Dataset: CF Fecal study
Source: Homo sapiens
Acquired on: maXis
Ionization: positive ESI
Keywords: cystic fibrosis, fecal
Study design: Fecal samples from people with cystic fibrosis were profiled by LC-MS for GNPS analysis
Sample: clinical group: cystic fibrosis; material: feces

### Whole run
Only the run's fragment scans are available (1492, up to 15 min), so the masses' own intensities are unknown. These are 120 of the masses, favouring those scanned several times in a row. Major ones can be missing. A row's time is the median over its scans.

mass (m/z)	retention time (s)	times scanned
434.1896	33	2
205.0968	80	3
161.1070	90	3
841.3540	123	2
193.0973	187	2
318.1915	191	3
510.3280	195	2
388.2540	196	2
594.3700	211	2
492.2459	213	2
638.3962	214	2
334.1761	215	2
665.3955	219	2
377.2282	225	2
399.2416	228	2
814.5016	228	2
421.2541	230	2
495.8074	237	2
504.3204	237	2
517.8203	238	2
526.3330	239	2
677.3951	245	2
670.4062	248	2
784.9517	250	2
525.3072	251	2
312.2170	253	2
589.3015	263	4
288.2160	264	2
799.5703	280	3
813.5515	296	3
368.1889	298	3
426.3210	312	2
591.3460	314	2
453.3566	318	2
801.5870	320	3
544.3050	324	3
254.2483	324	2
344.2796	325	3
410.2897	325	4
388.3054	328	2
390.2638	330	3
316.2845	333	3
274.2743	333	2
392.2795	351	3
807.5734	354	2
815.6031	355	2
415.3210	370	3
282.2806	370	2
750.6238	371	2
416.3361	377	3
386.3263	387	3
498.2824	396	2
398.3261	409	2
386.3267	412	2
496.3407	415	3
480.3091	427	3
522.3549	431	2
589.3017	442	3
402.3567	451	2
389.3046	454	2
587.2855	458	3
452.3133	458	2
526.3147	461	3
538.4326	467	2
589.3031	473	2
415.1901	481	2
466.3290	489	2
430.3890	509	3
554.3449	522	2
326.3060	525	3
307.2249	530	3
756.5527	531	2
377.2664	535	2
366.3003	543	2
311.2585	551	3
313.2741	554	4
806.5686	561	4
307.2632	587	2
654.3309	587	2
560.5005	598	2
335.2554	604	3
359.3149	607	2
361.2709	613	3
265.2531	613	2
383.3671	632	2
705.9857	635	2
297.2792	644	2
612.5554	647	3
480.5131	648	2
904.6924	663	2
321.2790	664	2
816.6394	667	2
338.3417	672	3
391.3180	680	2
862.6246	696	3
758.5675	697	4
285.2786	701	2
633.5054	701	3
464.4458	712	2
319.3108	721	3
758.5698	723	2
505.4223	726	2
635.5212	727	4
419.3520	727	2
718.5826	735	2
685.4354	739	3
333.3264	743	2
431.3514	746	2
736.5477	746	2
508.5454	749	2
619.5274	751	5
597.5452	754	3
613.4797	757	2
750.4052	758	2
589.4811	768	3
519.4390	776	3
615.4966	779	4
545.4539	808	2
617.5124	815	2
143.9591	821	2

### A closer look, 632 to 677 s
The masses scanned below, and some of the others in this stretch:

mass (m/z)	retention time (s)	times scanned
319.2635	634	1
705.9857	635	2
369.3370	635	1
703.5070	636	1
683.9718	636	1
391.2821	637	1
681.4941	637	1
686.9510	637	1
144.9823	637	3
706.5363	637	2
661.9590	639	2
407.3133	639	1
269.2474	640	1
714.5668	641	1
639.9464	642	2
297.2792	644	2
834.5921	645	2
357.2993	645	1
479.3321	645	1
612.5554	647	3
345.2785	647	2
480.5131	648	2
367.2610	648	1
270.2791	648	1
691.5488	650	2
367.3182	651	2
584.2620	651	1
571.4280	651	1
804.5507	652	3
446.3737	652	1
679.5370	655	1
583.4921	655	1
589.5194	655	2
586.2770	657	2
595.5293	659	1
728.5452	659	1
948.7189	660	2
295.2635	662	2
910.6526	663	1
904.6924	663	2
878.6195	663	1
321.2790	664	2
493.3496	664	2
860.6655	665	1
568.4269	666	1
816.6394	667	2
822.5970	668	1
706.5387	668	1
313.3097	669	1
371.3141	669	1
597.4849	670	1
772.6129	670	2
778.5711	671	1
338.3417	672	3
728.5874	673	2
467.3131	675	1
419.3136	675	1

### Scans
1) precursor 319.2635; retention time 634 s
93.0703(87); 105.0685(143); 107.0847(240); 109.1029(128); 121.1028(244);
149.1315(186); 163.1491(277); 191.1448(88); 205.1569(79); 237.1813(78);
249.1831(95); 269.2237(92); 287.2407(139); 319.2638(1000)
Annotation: Ion C21H35O2+, likely [M+H]+ of C21H34O2; structure open. (p = 0.71).
Peaks:
  319.2638 C21H35O2+ (precursor)
  249.1831 C16H25O2+
  205.1569 C14H21O+
  163.1491 C12H19+
  149.1315 C11H17+
  107.0847 C8H11+
  105.0685 C8H9+
  93.0703 C7H9+

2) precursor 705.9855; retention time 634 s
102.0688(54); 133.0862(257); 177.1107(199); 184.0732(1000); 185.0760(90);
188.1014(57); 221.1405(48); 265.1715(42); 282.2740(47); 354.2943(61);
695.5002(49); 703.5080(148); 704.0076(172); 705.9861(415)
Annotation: C18H21BrF3KN5O14+ fits the precursor's mass; [M+K]+ of C18H21BrF3N5O14. Structure not assigned.
Peaks:
  705.9861 C18H21BrF3KN5O14+ (precursor)
  133.0862 C6H13O3+

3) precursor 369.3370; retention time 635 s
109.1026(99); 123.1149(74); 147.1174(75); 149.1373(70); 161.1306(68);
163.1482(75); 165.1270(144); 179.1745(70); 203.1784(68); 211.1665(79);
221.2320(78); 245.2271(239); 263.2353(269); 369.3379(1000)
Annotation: Formula candidates: C23H45O3+ 0.09. Fragments with one fitting formula: 163.1482 C12H19+, 147.1174 C11H15+.

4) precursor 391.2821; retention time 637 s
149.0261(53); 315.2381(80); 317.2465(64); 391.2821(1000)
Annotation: Best ion formula, uncertain: C22H40NaO4+.

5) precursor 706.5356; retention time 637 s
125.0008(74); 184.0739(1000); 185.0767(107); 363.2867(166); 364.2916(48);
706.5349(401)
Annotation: PC 30:0, C38H76NO8P, [M+H]+; phosphatidylcholine by its class-specific fragments. Only the total of carbons and double bonds is known.
Peaks:
  706.5349 C38H77NO8P+ (precursor)
  363.2867 C23H39O3+
  184.0739 C5H15NO4P+
  125.0008 C2H6O4P+

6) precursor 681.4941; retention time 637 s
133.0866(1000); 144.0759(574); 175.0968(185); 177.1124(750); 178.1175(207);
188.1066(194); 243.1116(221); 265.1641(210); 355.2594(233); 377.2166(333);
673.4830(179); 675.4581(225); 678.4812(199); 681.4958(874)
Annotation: Fragments with one fitting formula: 144.0759 C5H10N3O2+.

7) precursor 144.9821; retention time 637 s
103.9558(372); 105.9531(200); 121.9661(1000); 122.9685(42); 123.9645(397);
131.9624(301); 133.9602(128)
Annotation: Reads as inorganic or metal-containing ion. (p = 0.80)

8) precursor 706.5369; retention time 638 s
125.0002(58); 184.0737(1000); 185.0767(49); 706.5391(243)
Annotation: Level 3: PC 30:0 | C38H76NO8P | [M+H]+. Sum composition; the individual chains are not resolved.
Peaks:
  706.5391 C38H77NO8P+ (precursor)
  184.0737 C5H15NO4P+
  125.0002 C2H6O4P+

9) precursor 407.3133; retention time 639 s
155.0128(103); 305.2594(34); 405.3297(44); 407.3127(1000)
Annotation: Composition C23H44NaO4+; not identified further. Another ion of the same compound would help confirm this.

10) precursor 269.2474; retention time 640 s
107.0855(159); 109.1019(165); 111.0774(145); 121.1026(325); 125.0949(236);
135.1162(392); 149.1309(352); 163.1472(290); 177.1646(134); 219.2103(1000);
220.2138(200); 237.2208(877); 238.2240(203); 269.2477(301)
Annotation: Composition C17H33O2+; not identified further. (p = 1.00). Class: Fatty Acyls.
Peaks:
  269.2477 C17H33O2+ (precursor)
  237.2208 C16H29O+
  219.2103 C16H27+
  135.1162 C10H15+
  125.0949 C8H13O+
  109.1019 C8H13+
  107.0855 C8H11+

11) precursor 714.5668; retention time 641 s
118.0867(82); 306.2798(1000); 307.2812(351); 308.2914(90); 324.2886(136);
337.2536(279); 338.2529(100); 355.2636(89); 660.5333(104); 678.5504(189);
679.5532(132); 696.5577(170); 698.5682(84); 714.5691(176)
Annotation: Losses from the precursor: H2O to 696.5577, 3 H2O to 660.5333. Fragments with one fitting formula: 118.0867 C5H12NO2+.

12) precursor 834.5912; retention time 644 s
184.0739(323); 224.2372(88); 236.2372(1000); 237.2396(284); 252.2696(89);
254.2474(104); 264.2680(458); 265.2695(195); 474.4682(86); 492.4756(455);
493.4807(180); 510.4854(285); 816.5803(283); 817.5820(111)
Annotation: Formula only (level 4): C44H83NO13, [M+H]+.
Peaks:
  816.5803 C44H82NO12+
  510.4854 C32H64NO3+
  492.4756 C32H62NO2+
  474.4682 C32H60NO+
  264.2680 C18H34N+
  254.2474 C16H32NO+
  252.2696 C17H34N+
  236.2372 C16H30N+
  224.2372 C15H30N+

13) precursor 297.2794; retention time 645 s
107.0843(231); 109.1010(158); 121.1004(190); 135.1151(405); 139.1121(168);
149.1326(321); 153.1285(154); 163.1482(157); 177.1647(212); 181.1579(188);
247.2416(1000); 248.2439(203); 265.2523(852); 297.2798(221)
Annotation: Ion C19H37O2+, likely [M+H]+ of C19H36O2; structure open. (p = 0.96). Class: Fatty Acyls.
Peaks:
  297.2798 C19H37O2+ (precursor)
  265.2523 C18H33O+
  247.2416 C18H31+
  181.1579 C12H21O+
  163.1482 C12H19+
  149.1326 C11H17+
  139.1121 C9H15O+
  121.1004 C9H13+
  109.1010 C8H13+
  107.0843 C8H11+

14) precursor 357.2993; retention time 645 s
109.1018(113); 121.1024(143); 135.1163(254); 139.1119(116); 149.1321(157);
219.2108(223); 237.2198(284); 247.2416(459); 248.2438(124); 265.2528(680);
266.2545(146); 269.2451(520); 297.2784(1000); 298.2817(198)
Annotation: Ion C21H41O4+, likely [M+H]+ of C21H40O4; structure open. (p = 0.99).
Peaks:
  297.2784 C19H37O2+
  269.2451 C17H33O2+
  265.2528 C18H33O+
  247.2416 C18H31+
  237.2198 C16H29O+
  149.1321 C11H17+
  139.1119 C9H15O+
  135.1163 C10H15+
  109.1018 C8H13+
Candidates for C21H40O4 [M+H]+, with the chance of each:
  methyl 10-acetyloxyoctadecanoate, CCCCCCCCC(CCCCCCCCC(=O)OC)OC(C)=O: 0.07
  methyl 9-acetyloxyoctadecanoate, CCCCCCCCCC(CCCCCCCC(=O)OC)OC(C)=O: 0.06
  methyl 3-acetyloxyoctadecanoate, CCCCCCCCCCCCCCCC(CC(=O)OC)OC(C)=O: 0.05
  something else: 0.82

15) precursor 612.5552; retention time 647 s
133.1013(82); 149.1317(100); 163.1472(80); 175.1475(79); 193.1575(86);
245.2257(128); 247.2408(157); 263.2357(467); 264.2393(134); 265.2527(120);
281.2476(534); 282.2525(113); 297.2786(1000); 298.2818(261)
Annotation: Ion C37H74NO5+, likely [M+NH4]+ of C37H70O5; structure open. (p = 0.92). Class: Fatty Acyls.
Peaks:
  297.2786 C19H37O2+
  281.2476 C18H33O2+
  265.2527 C18H33O+
  263.2357 C18H31O+
  247.2408 C18H31+
  245.2257 C18H29+
  193.1575 C13H21O+
  175.1475 C13H19+
  163.1472 C12H19+
  149.1317 C11H17+
  133.1013 C10H13+

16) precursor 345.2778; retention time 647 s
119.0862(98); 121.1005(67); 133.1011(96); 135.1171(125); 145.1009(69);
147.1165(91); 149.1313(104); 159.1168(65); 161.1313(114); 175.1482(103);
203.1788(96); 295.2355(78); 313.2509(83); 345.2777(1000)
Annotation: Composition C23H37O2+; not identified further. (p = 1.00).
Peaks:
  345.2777 C23H37O2+ (precursor)
  313.2509 C22H33O+
  203.1788 C15H23+
  175.1482 C13H19+
  161.1313 C12H17+
  159.1168 C12H15+
  149.1313 C11H17+
  147.1165 C11H15+
  145.1009 C11H13+
  135.1171 C10H15+
  133.1011 C10H13+
  121.1005 C9H13+
  119.0862 C9H11+

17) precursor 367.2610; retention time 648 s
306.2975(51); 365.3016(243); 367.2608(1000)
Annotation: Composition C23H36NaO2+; not identified further. Another ion of the same compound would help confirm this.

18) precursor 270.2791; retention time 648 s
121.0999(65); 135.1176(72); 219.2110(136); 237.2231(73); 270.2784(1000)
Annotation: Best ion formula, uncertain: C17H36NO+. This scan alone may not settle the call.

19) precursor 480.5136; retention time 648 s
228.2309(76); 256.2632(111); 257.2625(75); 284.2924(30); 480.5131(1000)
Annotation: Ion C32H66NO+, likely [M+H]+ of C32H65NO; structure open. (p = 0.97).
Peaks:
  480.5131 C32H66NO+ (precursor)
  284.2924 C18H38NO+
  256.2632 C16H34NO+
  228.2309 C14H30NO+
Candidates for C32H65NO [M+H]+, with the chance of each:
  N-octadecyltetradecanamide, CCCCCCCCCCCCCCCCCCNC(=O)CCCCCCCCCCCCC: 0.46
  N-hexadecylhexadecanamide, CCCCCCCCCCCCCCCCNC(=O)CCCCCCCCCCCCCCC: 0.17
  something else: 0.37

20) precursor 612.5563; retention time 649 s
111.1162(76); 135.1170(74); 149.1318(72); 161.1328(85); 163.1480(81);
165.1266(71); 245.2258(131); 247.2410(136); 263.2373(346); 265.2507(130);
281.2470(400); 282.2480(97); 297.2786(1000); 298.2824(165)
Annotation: Ion C37H74NO5+, likely [M+NH4]+ of C37H70O5; structure open. (p = 0.92). Class: Fatty Acyls.
Peaks:
  297.2786 C19H37O2+
  281.2470 C18H33O2+
  265.2507 C18H33O+
  263.2373 C18H31O+
  247.2410 C18H31+
  245.2258 C18H29+
  165.1266 C11H17O+
  163.1480 C12H19+
  161.1328 C12H17+
  149.1318 C11H17+
  135.1170 C10H15+
  111.1162 C8H15+

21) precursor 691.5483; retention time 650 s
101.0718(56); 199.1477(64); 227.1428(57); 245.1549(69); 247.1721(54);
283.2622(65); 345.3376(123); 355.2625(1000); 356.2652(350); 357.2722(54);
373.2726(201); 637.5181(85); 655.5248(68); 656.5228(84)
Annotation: Ion C42H75O7+, likely [M+H]+ of C42H74O7; structure open. (p = 0.85).
Peaks:
  655.5248 C42H71O5+
  637.5181 C42H69O4+
  373.2726 C24H37O3+
  355.2625 C24H35O2+
  345.3376 C21H45O3+
  283.2622 C18H35O2+
  245.1549 C16H21O2+
  227.1428 C16H19O+
  199.1477 C15H19+
Candidates for C42H74O7 [M+H]+, with the chance of each:
  CCCCCCC(O)CCCCCCCCCCC(=O)OC1CCC2(C)C(C1)CC(O)C1C2CC(O)C2(C)C(C(C)CCC(=O)O)CCC12 (in silico): 0.13
  CC(CCC(=O)OCCCCCCCCCCCCCCCCCC(=O)O)C1CCC2C3C(O)CC4CC(O)CCC4(C)C3CC(O)C12C (in silico): 0.06
  something else: 0.81

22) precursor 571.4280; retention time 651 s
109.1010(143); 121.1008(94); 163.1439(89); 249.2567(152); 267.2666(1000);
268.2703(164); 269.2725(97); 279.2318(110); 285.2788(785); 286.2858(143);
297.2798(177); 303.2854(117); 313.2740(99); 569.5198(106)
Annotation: Fragments with one fitting formula: 121.1008 C9H13+, 109.1010 C8H13+.

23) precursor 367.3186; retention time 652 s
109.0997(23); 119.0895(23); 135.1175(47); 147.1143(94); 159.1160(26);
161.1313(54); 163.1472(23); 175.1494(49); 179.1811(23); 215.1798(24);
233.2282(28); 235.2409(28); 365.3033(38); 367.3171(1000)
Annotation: Best ion formula, uncertain: C21H44NaO3+. This scan alone may not settle the call.

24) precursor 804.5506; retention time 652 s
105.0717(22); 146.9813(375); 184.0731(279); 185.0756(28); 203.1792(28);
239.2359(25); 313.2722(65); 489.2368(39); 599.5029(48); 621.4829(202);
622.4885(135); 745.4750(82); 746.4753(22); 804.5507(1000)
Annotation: Ion C44H80NNaO8P+, likely [M+Na]+ of C44H80NO8P; structure open. (p = 0.80). Class: Glycerophospholipids.
Peaks:
  804.5507 C44H80NNaO8P+ (precursor)
  746.4753 C40H70NNaO8P+
  745.4750 C41H71NaO8P+
  622.4885 C35H70NNaO4P+
  489.2368 C25H39NaO6P+
  313.2722 C19H37O3+
  239.2359 C16H31O+
  203.1792 C15H23+
  146.9813 C2H5NaO4P+

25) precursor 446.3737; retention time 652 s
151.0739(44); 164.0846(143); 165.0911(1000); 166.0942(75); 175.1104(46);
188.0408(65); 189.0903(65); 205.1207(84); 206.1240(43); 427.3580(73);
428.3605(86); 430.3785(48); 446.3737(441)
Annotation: Best ion formula, uncertain: C29H49O3+. The selected precursor is its M+1 isotope peak. (p = 0.51)

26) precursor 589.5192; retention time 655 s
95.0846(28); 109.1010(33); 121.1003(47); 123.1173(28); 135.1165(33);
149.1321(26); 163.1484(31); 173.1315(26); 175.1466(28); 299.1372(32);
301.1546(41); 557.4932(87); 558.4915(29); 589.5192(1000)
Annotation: Best ion formula, uncertain: C38H69O4+. (p = 0.69).
Peaks:
  589.5192 C38H69O4+ (precursor)
  557.4932 C37H65O3+
  175.1466 C13H19+
  173.1315 C13H17+
  163.1484 C12H19+
  149.1321 C11H17+
  135.1165 C10H15+
  123.1173 C9H15+
  121.1003 C9H13+
  109.1010 C8H13+
  95.0846 C7H11+

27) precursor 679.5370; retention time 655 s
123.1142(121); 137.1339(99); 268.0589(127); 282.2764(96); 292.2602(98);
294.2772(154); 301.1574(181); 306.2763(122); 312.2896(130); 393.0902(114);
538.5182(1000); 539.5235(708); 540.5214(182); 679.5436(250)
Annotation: A weak lead: PE-Cer 34:0;O3, C36H75N2O7P, [M+H]+. (p = 0.51).
Peaks:
  538.5182 C34H68NO3+
  312.2896 C19H38NO2+
  294.2772 C19H36NO+

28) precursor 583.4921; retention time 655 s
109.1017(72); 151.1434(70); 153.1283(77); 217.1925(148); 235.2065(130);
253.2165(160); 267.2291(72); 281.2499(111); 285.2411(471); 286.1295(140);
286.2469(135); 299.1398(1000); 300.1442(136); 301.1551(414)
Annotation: Fragments with one fitting formula: 153.1283 C10H17O+, 109.1017 C8H13+.

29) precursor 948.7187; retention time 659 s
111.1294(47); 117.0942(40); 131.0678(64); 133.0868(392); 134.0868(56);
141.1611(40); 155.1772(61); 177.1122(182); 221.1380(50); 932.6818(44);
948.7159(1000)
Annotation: Tentatively CCCCCCCCCCCCCCCCCCOCCOCCOCCOCCOCCOCCOCCOCCOCCOCCOCCOCCOCCOCCOCCO or a related isomer (C48H98O16, [M+NH4]+). (p = 0.58). Class: Organooxygen compounds.
Peaks:
  948.7159 C48H102NO16+ (precursor)
  932.6818 C47H98NO16+
  221.1380 C10H21O5+
  177.1122 C8H17O4+
  133.0868 C6H13O3+

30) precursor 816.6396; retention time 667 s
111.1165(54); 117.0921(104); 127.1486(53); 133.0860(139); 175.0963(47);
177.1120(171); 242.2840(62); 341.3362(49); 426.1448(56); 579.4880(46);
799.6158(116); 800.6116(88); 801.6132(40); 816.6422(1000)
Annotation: Best ion formula, uncertain: C42H90NO13+. (p = 0.71).
Peaks:
  816.6422 C42H90NO13+ (precursor)
  800.6116 C41H86NO13+
  799.6158 C42H87O13+
  242.2840 C16H36N+
  177.1120 C8H17O4+
  175.0963 C8H15O4+
  133.0860 C6H13O3+
  127.1486 C9H19+
  111.1165 C8H15+

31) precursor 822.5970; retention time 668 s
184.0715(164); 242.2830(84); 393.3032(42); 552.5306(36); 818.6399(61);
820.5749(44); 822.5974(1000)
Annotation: Best ion formula, uncertain: C47H85NO8P+. (p = 0.74).
Peaks:
  822.5974 C47H85NO8P+ (precursor)
  552.5306 C35H70NO3+
  393.3032 C27H39NO+•
  242.2830 C16H36N+

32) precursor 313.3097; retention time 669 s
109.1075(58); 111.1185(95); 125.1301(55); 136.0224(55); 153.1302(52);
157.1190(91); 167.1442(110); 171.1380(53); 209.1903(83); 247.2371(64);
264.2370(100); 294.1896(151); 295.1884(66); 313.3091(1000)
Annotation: Best ion formula, uncertain: C20H41O2+.

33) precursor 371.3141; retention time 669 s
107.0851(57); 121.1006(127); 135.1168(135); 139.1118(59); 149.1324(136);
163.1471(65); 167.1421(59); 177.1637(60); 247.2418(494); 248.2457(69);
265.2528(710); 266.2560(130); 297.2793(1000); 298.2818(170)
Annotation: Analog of Methyl 12-hydroxyoctadecanoate (CCCCCCC(O)CCCCCCCCCCC(=O)OC); mass difference +56.0262, +C3H4O. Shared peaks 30, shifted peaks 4. So [M+H]+ of C22H42O4. Treat the relationship as a lead only.
Peaks:
  297.2793 C19H37O2+
  265.2528 C18H33O+
  177.1637 C13H21+
  167.1421 C11H19O+
  163.1471 C12H19+
  149.1324 C11H17+
  139.1118 C9H15O+
  135.1168 C10H15+
  121.1006 C9H13+
  107.0851 C8H11+

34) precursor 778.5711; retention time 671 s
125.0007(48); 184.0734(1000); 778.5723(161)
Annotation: Composition C45H81NO7P+; not identified further. (p = 0.93).
Peaks:
  778.5723 C45H81NO7P+ (precursor)
  184.0734 C5H15NO4P+
  125.0007 C2H6O4P+

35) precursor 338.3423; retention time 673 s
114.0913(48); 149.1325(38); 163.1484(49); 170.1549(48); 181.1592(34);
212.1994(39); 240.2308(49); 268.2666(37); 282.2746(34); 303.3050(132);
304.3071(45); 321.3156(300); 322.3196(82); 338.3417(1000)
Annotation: [M+H]+ of FA 22:1 amide, C22H43NO. (p = 0.94).
Peaks:
  338.3417 C22H44NO+ (precursor)
  321.3156 C22H41O+
  303.3050 C22H39+
  240.2308 C15H30NO+
  212.1994 C13H26NO+
  181.1592 C12H21O+
  170.1549 C10H20NO+
  163.1484 C12H19+
  149.1325 C11H17+
  114.0913 C6H12NO+

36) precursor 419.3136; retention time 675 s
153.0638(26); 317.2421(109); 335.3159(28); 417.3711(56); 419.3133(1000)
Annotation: Best ion formula, uncertain: C24H44NaO4+. This scan alone may not settle the call.

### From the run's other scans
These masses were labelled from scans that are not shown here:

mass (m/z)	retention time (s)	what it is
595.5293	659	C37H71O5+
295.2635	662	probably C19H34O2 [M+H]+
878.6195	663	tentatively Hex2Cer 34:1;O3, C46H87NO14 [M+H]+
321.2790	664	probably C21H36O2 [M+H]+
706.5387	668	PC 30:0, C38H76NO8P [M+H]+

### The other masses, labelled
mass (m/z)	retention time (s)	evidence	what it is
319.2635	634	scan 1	probably C21H34O2 [M+H]+
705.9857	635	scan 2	probably C18H21BrF3N5O14 [M+K]+
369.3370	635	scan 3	unlabelled
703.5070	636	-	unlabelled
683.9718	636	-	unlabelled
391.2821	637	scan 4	tentatively C22H40NaO4+
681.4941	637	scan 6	unlabelled
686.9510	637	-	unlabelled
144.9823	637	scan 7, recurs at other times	probably an inorganic or metal-containing ion (perhaps background, or a peak's tail)
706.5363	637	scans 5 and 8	PC 30:0, C38H76NO8P [M+H]+
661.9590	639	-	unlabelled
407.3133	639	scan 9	probably C23H44NaO4+
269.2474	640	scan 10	C17H33O2+
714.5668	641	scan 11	unlabelled
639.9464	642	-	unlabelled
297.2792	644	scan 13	probably C19H36O2 [M+H]+
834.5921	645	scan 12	probably C44H83NO13 [M+H]+
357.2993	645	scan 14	probably C21H40O4 [M+H]+
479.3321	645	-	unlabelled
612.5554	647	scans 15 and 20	probably C37H70O5 [M+NH4]+
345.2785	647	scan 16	C23H37O2+
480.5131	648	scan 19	probably C32H65NO [M+H]+
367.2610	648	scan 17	probably C23H36NaO2+
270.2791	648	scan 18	tentatively C17H36NO+
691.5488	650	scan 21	probably C42H74O7 [M+H]+
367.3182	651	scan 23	tentatively C21H44NaO3+
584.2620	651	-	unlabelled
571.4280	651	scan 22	unlabelled
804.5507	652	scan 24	probably C44H80NO8P [M+Na]+
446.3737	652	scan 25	perhaps an isotope peak of C29H49O3+
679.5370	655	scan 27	tentatively PE-Cer 34:0;O3, C36H75N2O7P [M+H]+
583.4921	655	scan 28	unlabelled
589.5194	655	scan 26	tentatively C38H69O4+
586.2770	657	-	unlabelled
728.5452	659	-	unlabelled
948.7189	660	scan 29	tentatively CCCCCCCCCCCCCCCCCCOCCOCCOCCOCCOCCOCCOCCOCCOCCOCCOCCOCCOCCOCCOCCO or an isomer, C48H98O16 [M+NH4]+, usually a lab contaminant
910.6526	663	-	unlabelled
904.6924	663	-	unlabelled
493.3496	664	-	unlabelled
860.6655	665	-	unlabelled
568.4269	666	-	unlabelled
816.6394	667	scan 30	tentatively C42H90NO13+
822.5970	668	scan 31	tentatively C47H85NO8P+
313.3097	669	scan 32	tentatively C20H41O2+
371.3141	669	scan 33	probably C22H42O4 [M+H]+
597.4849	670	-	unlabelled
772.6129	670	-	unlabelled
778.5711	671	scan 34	C45H81NO7P+
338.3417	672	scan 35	FA 22:1 amide, C22H43NO [M+H]+, usually a lab contaminant
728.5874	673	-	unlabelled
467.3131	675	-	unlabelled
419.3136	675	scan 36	tentatively C24H44NaO4+